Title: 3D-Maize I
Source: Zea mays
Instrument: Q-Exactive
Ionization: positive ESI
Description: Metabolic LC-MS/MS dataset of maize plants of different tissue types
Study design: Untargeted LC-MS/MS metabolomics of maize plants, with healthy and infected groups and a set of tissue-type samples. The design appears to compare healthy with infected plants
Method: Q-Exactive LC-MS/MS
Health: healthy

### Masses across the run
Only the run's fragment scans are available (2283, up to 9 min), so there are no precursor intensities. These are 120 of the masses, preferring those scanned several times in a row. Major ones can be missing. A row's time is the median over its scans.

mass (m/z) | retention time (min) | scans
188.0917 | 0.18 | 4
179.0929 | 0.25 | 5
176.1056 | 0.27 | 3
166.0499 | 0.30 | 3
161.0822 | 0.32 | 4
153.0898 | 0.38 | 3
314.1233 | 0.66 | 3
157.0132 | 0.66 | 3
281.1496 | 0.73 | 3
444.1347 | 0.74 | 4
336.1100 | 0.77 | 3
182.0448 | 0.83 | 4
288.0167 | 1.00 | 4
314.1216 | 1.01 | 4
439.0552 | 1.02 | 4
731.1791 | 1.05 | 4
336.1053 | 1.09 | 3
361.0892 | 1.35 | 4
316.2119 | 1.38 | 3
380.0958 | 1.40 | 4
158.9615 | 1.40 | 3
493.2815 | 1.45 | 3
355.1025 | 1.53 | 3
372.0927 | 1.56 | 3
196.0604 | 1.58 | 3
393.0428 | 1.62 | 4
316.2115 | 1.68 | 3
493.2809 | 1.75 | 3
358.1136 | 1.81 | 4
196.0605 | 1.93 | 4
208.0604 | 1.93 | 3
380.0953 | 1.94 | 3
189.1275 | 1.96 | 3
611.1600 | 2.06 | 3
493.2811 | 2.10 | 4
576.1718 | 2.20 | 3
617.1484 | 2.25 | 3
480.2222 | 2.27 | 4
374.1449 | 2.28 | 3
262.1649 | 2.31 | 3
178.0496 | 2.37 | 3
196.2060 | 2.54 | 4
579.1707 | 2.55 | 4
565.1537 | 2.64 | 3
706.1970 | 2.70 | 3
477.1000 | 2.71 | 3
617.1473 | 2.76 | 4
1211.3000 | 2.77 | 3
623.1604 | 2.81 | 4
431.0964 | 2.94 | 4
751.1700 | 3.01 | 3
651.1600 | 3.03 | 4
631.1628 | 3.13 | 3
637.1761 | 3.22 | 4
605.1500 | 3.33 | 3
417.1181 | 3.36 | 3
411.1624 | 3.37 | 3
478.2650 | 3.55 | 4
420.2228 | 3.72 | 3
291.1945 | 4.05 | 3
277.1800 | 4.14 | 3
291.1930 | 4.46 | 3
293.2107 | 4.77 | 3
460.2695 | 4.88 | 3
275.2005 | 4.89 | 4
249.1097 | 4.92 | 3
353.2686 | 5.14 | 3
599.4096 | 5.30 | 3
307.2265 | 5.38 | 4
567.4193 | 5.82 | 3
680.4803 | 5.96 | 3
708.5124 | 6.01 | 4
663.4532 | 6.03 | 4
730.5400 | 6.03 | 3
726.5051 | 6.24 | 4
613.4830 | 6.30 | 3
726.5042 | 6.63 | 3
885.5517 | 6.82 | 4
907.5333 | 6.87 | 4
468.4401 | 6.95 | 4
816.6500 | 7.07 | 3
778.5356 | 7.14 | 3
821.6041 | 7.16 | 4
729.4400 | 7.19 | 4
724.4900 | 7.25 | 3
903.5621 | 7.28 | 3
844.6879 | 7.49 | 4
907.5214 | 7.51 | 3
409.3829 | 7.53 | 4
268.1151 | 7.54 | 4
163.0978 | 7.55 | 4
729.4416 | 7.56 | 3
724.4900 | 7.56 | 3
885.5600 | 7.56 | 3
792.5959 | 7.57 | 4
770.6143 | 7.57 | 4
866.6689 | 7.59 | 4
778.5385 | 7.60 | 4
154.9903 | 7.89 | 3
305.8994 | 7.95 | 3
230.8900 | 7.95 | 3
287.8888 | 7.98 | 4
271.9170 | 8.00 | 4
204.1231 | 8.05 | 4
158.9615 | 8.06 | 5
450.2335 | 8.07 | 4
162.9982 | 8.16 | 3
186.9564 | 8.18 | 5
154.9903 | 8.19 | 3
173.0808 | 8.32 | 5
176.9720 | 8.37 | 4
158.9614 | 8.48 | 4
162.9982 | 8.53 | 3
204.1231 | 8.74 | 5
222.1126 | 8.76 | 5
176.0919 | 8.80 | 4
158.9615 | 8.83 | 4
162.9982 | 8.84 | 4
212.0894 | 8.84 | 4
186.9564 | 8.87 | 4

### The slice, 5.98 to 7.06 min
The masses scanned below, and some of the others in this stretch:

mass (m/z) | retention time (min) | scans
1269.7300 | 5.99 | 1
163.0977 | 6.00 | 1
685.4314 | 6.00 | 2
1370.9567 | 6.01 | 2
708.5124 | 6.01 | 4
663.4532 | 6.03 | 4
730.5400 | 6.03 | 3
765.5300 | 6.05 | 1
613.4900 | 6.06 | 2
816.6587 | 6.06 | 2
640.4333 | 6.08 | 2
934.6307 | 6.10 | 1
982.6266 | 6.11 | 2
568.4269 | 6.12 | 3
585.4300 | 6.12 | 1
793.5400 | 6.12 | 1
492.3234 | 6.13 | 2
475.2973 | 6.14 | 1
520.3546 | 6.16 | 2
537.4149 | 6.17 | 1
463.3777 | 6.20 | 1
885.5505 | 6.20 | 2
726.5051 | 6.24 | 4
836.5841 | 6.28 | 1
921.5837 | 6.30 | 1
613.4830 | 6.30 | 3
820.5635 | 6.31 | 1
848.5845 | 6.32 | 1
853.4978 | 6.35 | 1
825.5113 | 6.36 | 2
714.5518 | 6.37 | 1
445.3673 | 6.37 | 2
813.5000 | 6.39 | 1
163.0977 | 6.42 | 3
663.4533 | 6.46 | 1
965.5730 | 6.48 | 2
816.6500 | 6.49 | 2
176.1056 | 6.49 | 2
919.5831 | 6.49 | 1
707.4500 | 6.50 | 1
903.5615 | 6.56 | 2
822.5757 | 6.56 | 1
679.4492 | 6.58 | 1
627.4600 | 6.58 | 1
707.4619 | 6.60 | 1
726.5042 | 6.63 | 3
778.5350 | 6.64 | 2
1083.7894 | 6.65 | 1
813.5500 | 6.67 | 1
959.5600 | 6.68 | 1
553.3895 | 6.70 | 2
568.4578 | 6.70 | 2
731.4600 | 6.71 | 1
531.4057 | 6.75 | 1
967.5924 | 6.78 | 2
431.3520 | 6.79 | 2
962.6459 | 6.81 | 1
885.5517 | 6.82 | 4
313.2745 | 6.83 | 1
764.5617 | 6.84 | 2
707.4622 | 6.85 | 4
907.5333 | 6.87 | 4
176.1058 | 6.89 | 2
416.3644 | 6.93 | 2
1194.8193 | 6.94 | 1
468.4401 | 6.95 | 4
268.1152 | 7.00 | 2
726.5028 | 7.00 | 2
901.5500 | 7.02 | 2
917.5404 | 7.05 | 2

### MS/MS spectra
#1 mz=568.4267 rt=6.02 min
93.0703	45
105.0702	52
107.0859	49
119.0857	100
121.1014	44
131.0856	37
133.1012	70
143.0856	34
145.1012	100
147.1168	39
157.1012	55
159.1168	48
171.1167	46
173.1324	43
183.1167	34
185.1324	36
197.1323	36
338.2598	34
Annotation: By mass alone: 173.1324 C13H17+, 171.1167 C13H15+, 159.1168 C12H15+, 157.1012 C12H13+, 147.1168 C11H15+, 145.1012 C11H13+, 143.0856 C11H11+, 133.1012 C10H13+, 131.0856 C10H11+, 119.0857 C9H11+, 107.0859 C8H11+, 105.0702 C8H9+, 93.0703 C7H9+. Ranked ion formulas (unconfirmed): C38H54N3O+ 0.31.

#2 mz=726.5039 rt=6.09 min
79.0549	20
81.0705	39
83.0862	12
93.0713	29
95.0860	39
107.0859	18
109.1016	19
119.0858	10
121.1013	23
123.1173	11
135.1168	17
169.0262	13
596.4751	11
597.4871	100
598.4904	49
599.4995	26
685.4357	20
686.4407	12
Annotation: The ion is C40H73NO8P+. Estimated probability 0.98.
Peaks: 79.0549 = C6H7+ | 81.0705 = C6H9+ | 83.0862 = C6H11+ | 95.0860 = C7H11+ | 107.0859 = C8H11+ | 109.1016 = C8H13+ | 119.0858 = C9H11+ | 123.1173 = C9H15+ | 135.1168 = C10H15+ | 169.0262 = C4H10O5P+

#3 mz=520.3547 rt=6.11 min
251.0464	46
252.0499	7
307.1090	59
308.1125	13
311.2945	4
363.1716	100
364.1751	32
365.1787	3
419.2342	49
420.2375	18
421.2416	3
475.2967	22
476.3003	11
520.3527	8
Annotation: Tentatively bis(2,4-ditert-butylphenyl) ethyl phosphate, CCOP(=O)(Oc1ccc(C(C)(C)C)cc1C(C)(C)C)Oc1ccc(C(C)(C)C)cc1C(C)(C)C (C30H47O4P, [M+NH4]+). Estimated probability 0.67.
Peaks: 251.0464 = C12H12O4P+ | 307.1090 = C16H20O4P+ | 363.1716 = C20H28O4P+ | 419.2342 = C24H36O4P+ | 475.2967 = C28H44O4P+ loss of C2H7N | 520.3527 = C30H51NO4P+ (precursor)
Chance of each structure for C30H47O4P [M+NH4]+: bis(2,4-ditert-butylphenyl) ethyl phosphate, CCOP(=O)(Oc1ccc(C(C)(C)C)cc1C(C)(C)C)Oc1ccc(C(C)(C)C)cc1C(C)(C)C: 67% | other: 33%

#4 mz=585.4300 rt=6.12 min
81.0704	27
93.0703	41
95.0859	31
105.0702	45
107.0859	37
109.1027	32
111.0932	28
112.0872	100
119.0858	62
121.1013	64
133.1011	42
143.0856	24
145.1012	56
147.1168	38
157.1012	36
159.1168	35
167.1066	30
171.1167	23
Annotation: Tentatively Antheraxanthin, CC(C=CC=C(C)C=CC1=C(C)CC(O)CC1(C)C)=CC=CC=C(C)C=CC=C(C)C=CC12OC1(C)CC(O)CC2(C)C (C40H56O3, [M+H]+). Estimated probability 0.52.
Peaks: 81.0704 = C6H9+ | 93.0703 = C7H9+ | 95.0859 = C7H11+ | 105.0702 = C8H9+ | 107.0859 = C8H11+ | 119.0858 = C9H11+ | 133.1011 = C10H13+ | 143.0856 = C11H11+ | 145.1012 = C11H13+ | 147.1168 = C11H15+ | 157.1012 = C12H13+ | 159.1168 = C12H15+ | 167.1066 = C10H15O2+ | 171.1167 = C13H15+
Chance of each structure for C40H56O3 [M+H]+: Antheraxanthin, CC(C=CC=C(C)C=CC1=C(C)CC(O)CC1(C)C)=CC=CC=C(C)C=CC=C(C)C=CC12OC1(C)CC(O)CC2(C)C: 52% | Flavoxanthin, CC(C=CC=C(C)C=CC1C(C)=CC(O)CC1(C)C)=CC=CC=C(C)C=CC=C(C)C1C=C2C(C)(C)CC(O)CC2(C)O1: 14% | CC(C=CC=C(C)C=CC1C(C)=CC(O)CC1(C)C)=CC=CC=C(C)C=CC=C(C)C=CC1(O)C(C)=CC(O)CC1(C)C: 7% | other: 27%

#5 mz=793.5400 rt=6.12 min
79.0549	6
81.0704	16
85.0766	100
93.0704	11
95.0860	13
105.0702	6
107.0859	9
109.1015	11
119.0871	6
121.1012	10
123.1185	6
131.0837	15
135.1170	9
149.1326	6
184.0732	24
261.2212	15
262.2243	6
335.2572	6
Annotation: By mass alone: 149.1326 C11H17+, 135.1170 C10H15+, 109.1015 C8H13+, 107.0859 C8H11+, 105.0702 C8H9+, 95.0860 C7H11+, 93.0704 C7H9+, 85.0766 C4H9N2+, 81.0704 C6H9+, 79.0549 C6H7+.

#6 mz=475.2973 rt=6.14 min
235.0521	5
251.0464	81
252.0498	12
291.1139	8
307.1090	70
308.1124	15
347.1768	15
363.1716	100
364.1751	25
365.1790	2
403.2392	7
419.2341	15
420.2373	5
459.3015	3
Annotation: C28H44O4P+; most likely C28H43O4P as [M+H]+. No structure assigned. Estimated probability 0.90. Likely class: Organic phosphoric acids and derivatives.
Peaks: 235.0521 = C12H12O3P+ | 251.0464 = C12H12O4P+ | 291.1139 = C16H20O3P+ | 307.1090 = C16H20O4P+ | 347.1768 = C20H28O3P+ | 363.1716 = C20H28O4P+ | 403.2392 = C24H36O3P+ loss of C4H8O | 419.2341 = C24H36O4P+ loss of C4H8

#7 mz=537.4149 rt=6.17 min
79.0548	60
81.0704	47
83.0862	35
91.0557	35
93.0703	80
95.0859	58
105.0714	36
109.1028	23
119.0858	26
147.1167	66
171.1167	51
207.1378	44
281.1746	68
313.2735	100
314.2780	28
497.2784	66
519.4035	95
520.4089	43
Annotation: Ion formula probably C32H57O6+.
Peaks: 79.0548 = C6H7+ | 81.0704 = C6H9+ | 83.0862 = C6H11+ | 93.0703 = C7H9+ | 95.0859 = C7H11+ | 119.0858 = C9H11+ | 147.1167 = C11H15+ | 171.1167 = C13H15+ | 207.1378 = C13H19O2+ | 281.1746 = C16H25O4+ | 313.2735 = C19H37O3+ | 519.4035 = C32H55O5+ loss of H2O

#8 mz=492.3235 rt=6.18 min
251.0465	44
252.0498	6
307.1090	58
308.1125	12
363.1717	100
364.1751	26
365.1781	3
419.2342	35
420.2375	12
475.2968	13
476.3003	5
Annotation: Appears at about the same time as scan 6, and together they fit one molecule, C28H43O4P, as [M+H]+ there and [M+NH4]+ here. Tentatively bis(2,4-ditert-butylphenyl) hydrogen phosphate, CC(C)(C)c1ccc(OP(=O)(O)Oc2ccc(C(C)(C)C)cc2C(C)(C)C)c(C(C)(C)C)c1 (C28H43O4P, [M+NH4]+). Estimated probability 0.64.
Peaks: 251.0465 = C12H12O4P+ | 307.1090 = C16H20O4P+ | 363.1717 = C20H28O4P+ | 419.2342 = C24H36O4P+ loss of C4H11N | 475.2968 = C28H44O4P+ loss of NH3
Chance of each structure for C28H43O4P [M+NH4]+: bis(2,4-ditert-butylphenyl) hydrogen phosphate, CC(C)(C)c1ccc(OP(=O)(O)Oc2ccc(C(C)(C)C)cc2C(C)(C)C)c(C(C)(C)C)c1: 64% | bis(2,6-ditert-butylphenyl) hydrogen phosphate, CC(C)(C)c1cccc(C(C)(C)C)c1OP(=O)(O)Oc1c(C(C)(C)C)cccc1C(C)(C)C: 4% | bis(3,5-ditert-butylphenyl) hydrogen phosphate, CC(C)(C)c1cc(OP(=O)(O)Oc2cc(C(C)(C)C)cc(C(C)(C)C)c2)cc(C(C)(C)C)c1: 3% | other: 29%

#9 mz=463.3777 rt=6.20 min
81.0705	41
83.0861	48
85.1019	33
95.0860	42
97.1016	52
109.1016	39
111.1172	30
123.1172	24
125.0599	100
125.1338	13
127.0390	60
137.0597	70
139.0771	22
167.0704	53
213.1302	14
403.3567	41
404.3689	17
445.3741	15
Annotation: C29H51O4+; most likely C29H50O4 as [M+H]+. No structure assigned. Estimated probability 0.79.
Peaks: 81.0705 = C6H9+ | 83.0861 = C6H11+ | 85.1019 = C6H13+ | 95.0860 = C7H11+ | 97.1016 = C7H13+ | 109.1016 = C8H13+ | 111.1172 = C8H15+ | 123.1172 = C9H15+ | 125.0599 = C7H9O2+ | 125.1338 = C9H17+ | 127.0390 = C6H7O3+ | 137.0597 = C8H9O2+ | 167.0704 = C9H11O3+ | 403.3567 = C27H47O2+ loss of C2H4O2
Chance of each structure for C29H50O4 [M+H]+: Alpha-Tocospiro A, CC(=O)C1(O)C(C)=C(C)C(=O)C12CCC(C)(CCCC(C)CCCC(C)CCCC(C)C)O2: 13% | CC(=O)C12OC(C)(CCCC(C)CCCC(C)CCCC(C)C)CCC1(O)C(=O)C(C)=C2C: 5% | CC1=C(C)C(=O)C2(CCC(C)(O)CCCC(C)CCCC(C)CCCC(C)C)OC2(C)C1=O: 5% | other: 77%

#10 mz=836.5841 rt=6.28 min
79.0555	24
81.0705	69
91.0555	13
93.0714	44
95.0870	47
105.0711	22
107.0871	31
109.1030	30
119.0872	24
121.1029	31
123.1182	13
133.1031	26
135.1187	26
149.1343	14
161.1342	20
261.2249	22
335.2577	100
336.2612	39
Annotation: By mass alone: 81.0705 C6H9+.

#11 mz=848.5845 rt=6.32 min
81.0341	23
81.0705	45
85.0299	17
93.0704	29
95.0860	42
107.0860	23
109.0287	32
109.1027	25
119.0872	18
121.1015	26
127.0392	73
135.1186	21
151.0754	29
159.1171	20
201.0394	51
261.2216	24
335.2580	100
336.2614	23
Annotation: By mass alone: 159.1171 C12H15+, 127.0392 C6H7O3+, 109.0287 C6H5O2+, 107.0860 C8H11+, 95.0860 C7H11+, 93.0704 C7H9+, 81.0705 C6H9+, 81.0341 C5H5O+.

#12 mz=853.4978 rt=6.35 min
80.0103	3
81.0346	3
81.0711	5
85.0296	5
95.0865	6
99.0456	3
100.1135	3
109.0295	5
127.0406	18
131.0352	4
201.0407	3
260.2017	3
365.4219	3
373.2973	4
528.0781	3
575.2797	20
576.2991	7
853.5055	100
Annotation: By mass alone: 95.0865 C7H11+.

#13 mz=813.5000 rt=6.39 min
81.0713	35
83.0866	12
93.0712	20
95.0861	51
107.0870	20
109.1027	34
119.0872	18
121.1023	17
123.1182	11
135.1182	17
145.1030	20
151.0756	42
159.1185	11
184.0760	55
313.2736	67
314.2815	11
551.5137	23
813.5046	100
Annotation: By mass alone: 95.0861 C7H11+.

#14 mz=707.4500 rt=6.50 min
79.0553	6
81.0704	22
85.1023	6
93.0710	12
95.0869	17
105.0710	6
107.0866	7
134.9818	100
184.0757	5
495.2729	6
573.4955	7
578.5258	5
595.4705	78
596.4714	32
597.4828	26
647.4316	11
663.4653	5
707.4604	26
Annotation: Neutral losses: C2H4O2 to 647.4316. By mass alone: 81.0704 C6H9+.

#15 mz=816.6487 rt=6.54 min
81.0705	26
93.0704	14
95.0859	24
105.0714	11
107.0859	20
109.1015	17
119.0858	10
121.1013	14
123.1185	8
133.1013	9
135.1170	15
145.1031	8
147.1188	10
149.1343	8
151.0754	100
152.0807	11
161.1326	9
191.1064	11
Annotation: By mass alone: 161.1326 C12H17+, 135.1170 C10H15+, 133.1013 C10H13+, 119.0858 C9H11+, 109.1015 C8H13+, 107.0859 C8H11+, 95.0859 C7H11+, 93.0704 C7H9+, 81.0705 C6H9+.

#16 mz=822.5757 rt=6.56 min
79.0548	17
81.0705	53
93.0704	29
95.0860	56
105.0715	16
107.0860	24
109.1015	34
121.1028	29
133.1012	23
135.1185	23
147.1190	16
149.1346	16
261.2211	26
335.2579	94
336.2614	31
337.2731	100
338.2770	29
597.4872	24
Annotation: By mass alone: 133.1012 C10H13+, 109.1015 C8H13+, 107.0860 C8H11+, 95.0860 C7H11+, 93.0704 C7H9+, 81.0705 C6H9+, 79.0548 C6H7+.

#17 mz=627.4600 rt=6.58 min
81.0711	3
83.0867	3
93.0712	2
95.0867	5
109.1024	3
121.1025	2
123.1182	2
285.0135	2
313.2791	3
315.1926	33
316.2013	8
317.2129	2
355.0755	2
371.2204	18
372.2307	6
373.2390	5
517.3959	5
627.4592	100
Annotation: C37H64NaO6+; most likely C37H64O6 as [M+Na]+. No structure assigned. This scan alone may not settle the call. Estimated probability 0.75.
Peaks: 83.0867 = C6H11+ | 95.0867 = C7H11+ | 109.1024 = C8H13+ | 315.1926 = C18H28NaO3+ | 316.2013 = C18H29NaO3+• | 317.2129 = C20H29O3+ | 371.2204 = C21H32NaO4+ | 373.2390 = C23H33O4+ | 627.4592 = C37H64NaO6+ (precursor)

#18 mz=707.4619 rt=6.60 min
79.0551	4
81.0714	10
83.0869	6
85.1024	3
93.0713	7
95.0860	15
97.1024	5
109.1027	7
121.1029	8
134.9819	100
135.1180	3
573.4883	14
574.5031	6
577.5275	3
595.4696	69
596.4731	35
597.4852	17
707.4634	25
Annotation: Ion formula probably C38H69NaO8P+. This scan alone may not settle the call. Estimated probability 0.78.
Peaks: 95.0860 = C7H11+ | 97.1024 = C7H13+ | 134.9819 = CH5NaO4P+ | 597.4852 = C37H66NaO4+ | 707.4634 = C38H69NaO8P+ (precursor)
Chance of each structure for C38H69O8P [M+Na]+: CCC=CCC=CCC=CCCCCCCCC(=O)OC(COC(=O)CCCCCCCCCCCCCCC)COP(=O)(O)OC: 12% | CCCC=CCC=CCCCCCCCC(=O)OC(COC(=O)CCCCCCCC=CCCCCCCCC)COP(=O)(O)OC: 4% | CCC=CCC=CCC=CCCCCCCCCCC(=O)OC(COC(=O)CCCCCCCCCCCCC)COP(=O)(O)OC: 4% | other: 80%

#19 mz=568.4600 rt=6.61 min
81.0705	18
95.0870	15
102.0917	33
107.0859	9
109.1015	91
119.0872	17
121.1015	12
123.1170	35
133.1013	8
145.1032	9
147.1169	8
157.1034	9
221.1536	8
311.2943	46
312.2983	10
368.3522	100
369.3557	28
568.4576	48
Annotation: C33H62NO6+; most likely C33H61NO6 as [M+H]+. No structure assigned. This scan alone may not settle the call. Estimated probability 0.76.
Peaks: 81.0705 = C6H9+ | 102.0917 = C5H12NO+ | 107.0859 = C8H11+ | 109.1015 = C8H13+ | 123.1170 = C9H15+ | 133.1013 = C10H13+ | 147.1169 = C11H15+ | 221.1536 = C14H21O2+ | 311.2943 = C20H39O2+ | 368.3522 = C23H46NO2+ | 568.4576 = C33H62NO6+ (precursor)
Chance of each structure for C33H61NO6 [M+H]+: CCCCCCCCCCCCCCCCCC(=O)OCCN1C(C)(C)CC(OC(=O)CCC(=O)O)CC1(C)C (in silico): 16% | other: 84%

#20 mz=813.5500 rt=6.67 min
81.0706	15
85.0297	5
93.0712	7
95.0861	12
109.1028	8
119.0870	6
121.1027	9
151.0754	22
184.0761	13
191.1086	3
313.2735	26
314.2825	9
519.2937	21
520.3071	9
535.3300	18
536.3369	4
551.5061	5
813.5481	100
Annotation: By mass alone: 95.0861 C7H11+, 81.0706 C6H9+.

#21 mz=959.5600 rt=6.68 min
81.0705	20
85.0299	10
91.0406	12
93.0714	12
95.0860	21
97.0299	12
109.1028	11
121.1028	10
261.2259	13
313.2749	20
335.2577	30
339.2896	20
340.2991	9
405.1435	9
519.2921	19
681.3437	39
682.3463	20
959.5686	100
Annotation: By mass alone: 95.0860 C7H11+, 81.0705 C6H9+.

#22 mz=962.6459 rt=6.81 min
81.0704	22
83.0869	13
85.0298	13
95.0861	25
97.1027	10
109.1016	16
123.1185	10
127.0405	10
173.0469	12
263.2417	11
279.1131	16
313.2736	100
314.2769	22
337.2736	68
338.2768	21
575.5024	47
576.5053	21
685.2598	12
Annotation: By mass alone: 109.1016 C8H13+, 95.0861 C7H11+, 81.0704 C6H9+.

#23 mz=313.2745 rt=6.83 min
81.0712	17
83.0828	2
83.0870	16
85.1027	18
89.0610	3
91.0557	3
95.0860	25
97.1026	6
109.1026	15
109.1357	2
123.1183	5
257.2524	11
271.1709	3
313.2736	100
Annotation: The ion is C19H37O3+. This scan alone may not settle the call.

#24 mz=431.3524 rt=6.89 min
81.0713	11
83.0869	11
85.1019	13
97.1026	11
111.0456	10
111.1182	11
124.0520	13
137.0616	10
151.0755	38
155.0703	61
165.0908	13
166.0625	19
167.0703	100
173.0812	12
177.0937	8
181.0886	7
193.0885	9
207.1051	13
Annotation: The ion is C28H47O3+. This scan alone may not settle the call. Estimated probability 0.90.
Peaks: 85.1019 = C6H13+ | 124.0520 = C7H8O2+• | 151.0755 = C9H11O2+ | 155.0703 = C8H11O3+ | 165.0908 = C10H13O2+ | 166.0625 = C9H10O3+• | 167.0703 = C9H11O3+
Chance of each structure for C28H46O3 [M+H]+: CC(=CCC1=C(O)C(C)=C(C)C(=O)C1=O)CCCC(C)CCCC(C)CCCC(C)C: 10% | CC1=C(C)C2=C(CCC(C)(CCCC(C)CCCC(C)CCCC(C)C)O2)C(=O)C1=O: 3% | Cc1c(O)cc2c(c1C)OC(C)(CCCC(C)CCCC(C)CCCC(C)C)CC2=O: 3% | other: 84%

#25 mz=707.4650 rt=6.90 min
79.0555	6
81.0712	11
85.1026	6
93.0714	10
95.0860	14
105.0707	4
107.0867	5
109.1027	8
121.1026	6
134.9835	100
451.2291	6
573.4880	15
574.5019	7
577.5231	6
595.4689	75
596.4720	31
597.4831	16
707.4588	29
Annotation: C38H69NaO8P+; most likely C38H69O8P as [M+Na]+. No structure assigned. This scan alone may not settle the call. Estimated probability 0.73.
Peaks: 95.0860 = C7H11+ | 107.0867 = C8H11+ | 577.5231 = C37H69O4+ | 707.4588 = C38H69NaO8P+ (precursor)
Chance of each structure for C38H69O8P [M+Na]+: CCC=CCC=CCC=CCCCCCCCC(=O)OC(COC(=O)CCCCCCCCCCCCCCC)COP(=O)(O)OC: 16% | CCC=CCC=CCC=CCCCCCCCCCC(=O)OC(COC(=O)CCCCCCCCCCCCC)COP(=O)(O)OC: 9% | CCCCC=CCC=CCCCCCCCC(=O)OC(COC(=O)CCCCCCCC=CCCCCCCC)COP(=O)(O)OC: 4% | other: 71%

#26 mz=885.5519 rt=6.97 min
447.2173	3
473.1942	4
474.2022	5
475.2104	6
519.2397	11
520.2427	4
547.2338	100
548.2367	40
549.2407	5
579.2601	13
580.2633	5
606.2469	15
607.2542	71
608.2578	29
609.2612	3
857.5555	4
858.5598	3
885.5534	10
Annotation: C55H73N4O6+; most likely C55H72N4O6 as [M+H]+. No structure assigned. Estimated probability 0.89.
Peaks: 474.2022 = C27H28N3O5+ | 519.2397 = C32H31N4O3+ | 547.2338 = C33H31N4O4+ | 579.2601 = C34H35N4O5+ | 606.2469 = C35H34N4O6+• | 607.2542 = C35H35N4O6+ | 885.5534 = C55H73N4O6+ (precursor)

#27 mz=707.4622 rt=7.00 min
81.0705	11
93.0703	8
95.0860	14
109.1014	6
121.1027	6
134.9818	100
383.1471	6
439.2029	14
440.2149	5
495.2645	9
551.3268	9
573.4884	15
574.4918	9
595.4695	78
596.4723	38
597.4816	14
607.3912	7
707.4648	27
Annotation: C38H69NaO8P+; most likely C38H69O8P as [M+Na]+. No structure assigned. Estimated probability 0.73. Likely class: Glycerophospholipids. This scan alone may not settle the call.
Peaks: 81.0705 = C6H9+ | 93.0703 = C7H9+ | 95.0860 = C7H11+ | 109.1014 = C8H13+ | 134.9818 = CH5NaO4P+ | 707.4648 = C38H69NaO8P+ (precursor)
Chance of each structure for C38H69O8P [M+Na]+: CCC=CCC=CCC=CCCCCCCCC(=O)OC(COC(=O)CCCCCCCCCCCCCCC)COP(=O)(O)OC: 16% | CCC=CCC=CCC=CCCCCCCCCCC(=O)OC(COC(=O)CCCCCCCCCCCCC)COP(=O)(O)OC: 9% | CCCCC=CCC=CCCCCCCCC(=O)OC(COC(=O)CCCCCCCC=CCCCCCCC)COP(=O)(O)OC: 4% | other: 71%

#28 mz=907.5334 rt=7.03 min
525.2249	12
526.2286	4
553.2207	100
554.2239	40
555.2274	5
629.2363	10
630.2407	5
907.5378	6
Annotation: Appears at about the same time as scan 26, and the two masses fit one molecule, C55H72N4O6, as [M+H]+ there and [M+Na]+ here. So this ion is probably C55H72N4NaO6+.
Peaks: 553.2207 = C33H30N4NaO3+ | 629.2363 = C35H34N4NaO6+ | 907.5378 = C55H72N4NaO6+ (precursor)
Chance of each structure for C55H72N4O6 [M+Na]+: Pheophytin-b, C=Cc1c(C)c2cc3nc(c4c5[nH]c(cc6nc(cc1[nH]2)C(C=O)=C6CC)c(C)c5C(=O)C4C(=O)OC)C(CCC(=O)OCC=C(C)CCCC(C)CCCC(C)CCCC(C)C)C3C: 13% | other: 87%

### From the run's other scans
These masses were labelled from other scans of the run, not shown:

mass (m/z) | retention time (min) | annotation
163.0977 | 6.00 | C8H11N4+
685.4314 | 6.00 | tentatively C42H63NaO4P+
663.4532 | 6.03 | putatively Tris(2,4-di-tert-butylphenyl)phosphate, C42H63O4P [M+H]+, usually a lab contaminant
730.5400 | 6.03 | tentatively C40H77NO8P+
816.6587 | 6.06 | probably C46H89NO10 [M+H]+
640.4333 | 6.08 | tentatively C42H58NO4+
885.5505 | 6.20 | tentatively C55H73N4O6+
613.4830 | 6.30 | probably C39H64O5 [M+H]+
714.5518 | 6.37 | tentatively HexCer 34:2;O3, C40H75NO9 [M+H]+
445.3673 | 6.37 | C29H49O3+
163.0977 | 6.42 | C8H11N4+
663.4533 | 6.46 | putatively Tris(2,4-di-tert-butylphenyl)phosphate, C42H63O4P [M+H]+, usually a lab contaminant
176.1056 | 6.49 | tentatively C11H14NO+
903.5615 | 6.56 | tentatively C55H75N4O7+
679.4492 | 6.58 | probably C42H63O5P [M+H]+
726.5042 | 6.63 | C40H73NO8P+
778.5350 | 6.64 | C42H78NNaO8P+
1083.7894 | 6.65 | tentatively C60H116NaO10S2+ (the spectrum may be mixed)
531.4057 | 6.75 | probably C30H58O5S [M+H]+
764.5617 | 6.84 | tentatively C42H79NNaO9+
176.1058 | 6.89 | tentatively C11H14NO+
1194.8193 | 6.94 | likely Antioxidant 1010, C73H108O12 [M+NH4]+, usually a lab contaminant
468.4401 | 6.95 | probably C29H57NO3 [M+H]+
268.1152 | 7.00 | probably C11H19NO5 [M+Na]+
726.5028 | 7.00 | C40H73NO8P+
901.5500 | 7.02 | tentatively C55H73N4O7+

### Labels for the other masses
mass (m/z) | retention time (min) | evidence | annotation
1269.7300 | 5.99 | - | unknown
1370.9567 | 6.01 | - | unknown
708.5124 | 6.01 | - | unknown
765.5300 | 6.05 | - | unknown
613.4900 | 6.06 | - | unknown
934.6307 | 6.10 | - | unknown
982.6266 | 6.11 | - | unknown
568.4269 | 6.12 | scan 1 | unknown
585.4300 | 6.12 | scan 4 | tentatively Antheraxanthin, C40H56O3 [M+H]+
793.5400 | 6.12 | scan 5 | unknown
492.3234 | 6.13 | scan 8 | tentatively bis(2,4-ditert-butylphenyl) hydrogen phosphate, C28H43O4P [M+NH4]+, usually a lab contaminant
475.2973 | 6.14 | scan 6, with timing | probably [M+H]+ of the molecule that gives 492.3234 (C28H43O4P), usually a lab contaminant
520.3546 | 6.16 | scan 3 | tentatively bis(2,4-ditert-butylphenyl) ethyl phosphate, C30H47O4P [M+NH4]+, usually a lab contaminant
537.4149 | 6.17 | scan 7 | tentatively C32H57O6+
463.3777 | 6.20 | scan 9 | probably C29H50O4 [M+H]+
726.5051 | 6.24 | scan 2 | C40H73NO8P+
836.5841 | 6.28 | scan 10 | unknown
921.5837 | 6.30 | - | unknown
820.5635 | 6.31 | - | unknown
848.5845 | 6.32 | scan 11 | unknown
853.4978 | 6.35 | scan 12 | unknown
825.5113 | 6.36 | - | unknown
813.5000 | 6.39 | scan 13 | unknown
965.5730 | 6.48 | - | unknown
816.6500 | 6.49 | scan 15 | unknown
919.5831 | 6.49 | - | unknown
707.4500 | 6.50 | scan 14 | unknown
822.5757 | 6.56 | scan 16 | unknown
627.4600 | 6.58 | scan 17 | probably C37H64O6 [M+Na]+
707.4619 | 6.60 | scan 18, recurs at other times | tentatively C38H69NaO8P+ (perhaps background, or a peak's tail)
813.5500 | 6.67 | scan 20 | unknown
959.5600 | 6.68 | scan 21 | unknown
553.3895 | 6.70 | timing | probably [M+Na]+ of the molecule that gives 531.4057 (C30H58O5S)
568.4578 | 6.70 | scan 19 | probably C33H61NO6 [M+H]+
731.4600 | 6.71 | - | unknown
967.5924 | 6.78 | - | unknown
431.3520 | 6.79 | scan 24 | probably C28H47O3+
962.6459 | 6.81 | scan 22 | unknown
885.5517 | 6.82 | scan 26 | probably C55H72N4O6 [M+H]+
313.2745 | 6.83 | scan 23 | probably C19H37O3+
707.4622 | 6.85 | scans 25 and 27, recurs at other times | probably C38H69O8P [M+Na]+ (perhaps background, or a peak's tail)
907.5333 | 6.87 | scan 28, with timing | probably [M+Na]+ of the molecule that gives 885.5517 (C55H72N4O6)
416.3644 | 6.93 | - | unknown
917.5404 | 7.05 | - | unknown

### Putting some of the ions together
- At 6.13 min, 2 masses probably come from one molecule, tentatively bis(2,4-ditert-butylphenyl) hydrogen phosphate (C28H43O4P), usually a lab contaminant: 492.3234 [M+NH4]+ and 475.2973 [M+H]+.
- At 6.75 min, 2 masses probably come from one molecule, C30H58O5S: 531.4057 [M+H]+ and 553.3895 [M+Na]+.
- At 6.82 min, 2 masses probably come from one molecule, C55H72N4O6: 885.5517 [M+H]+ and 907.5333 [M+Na]+.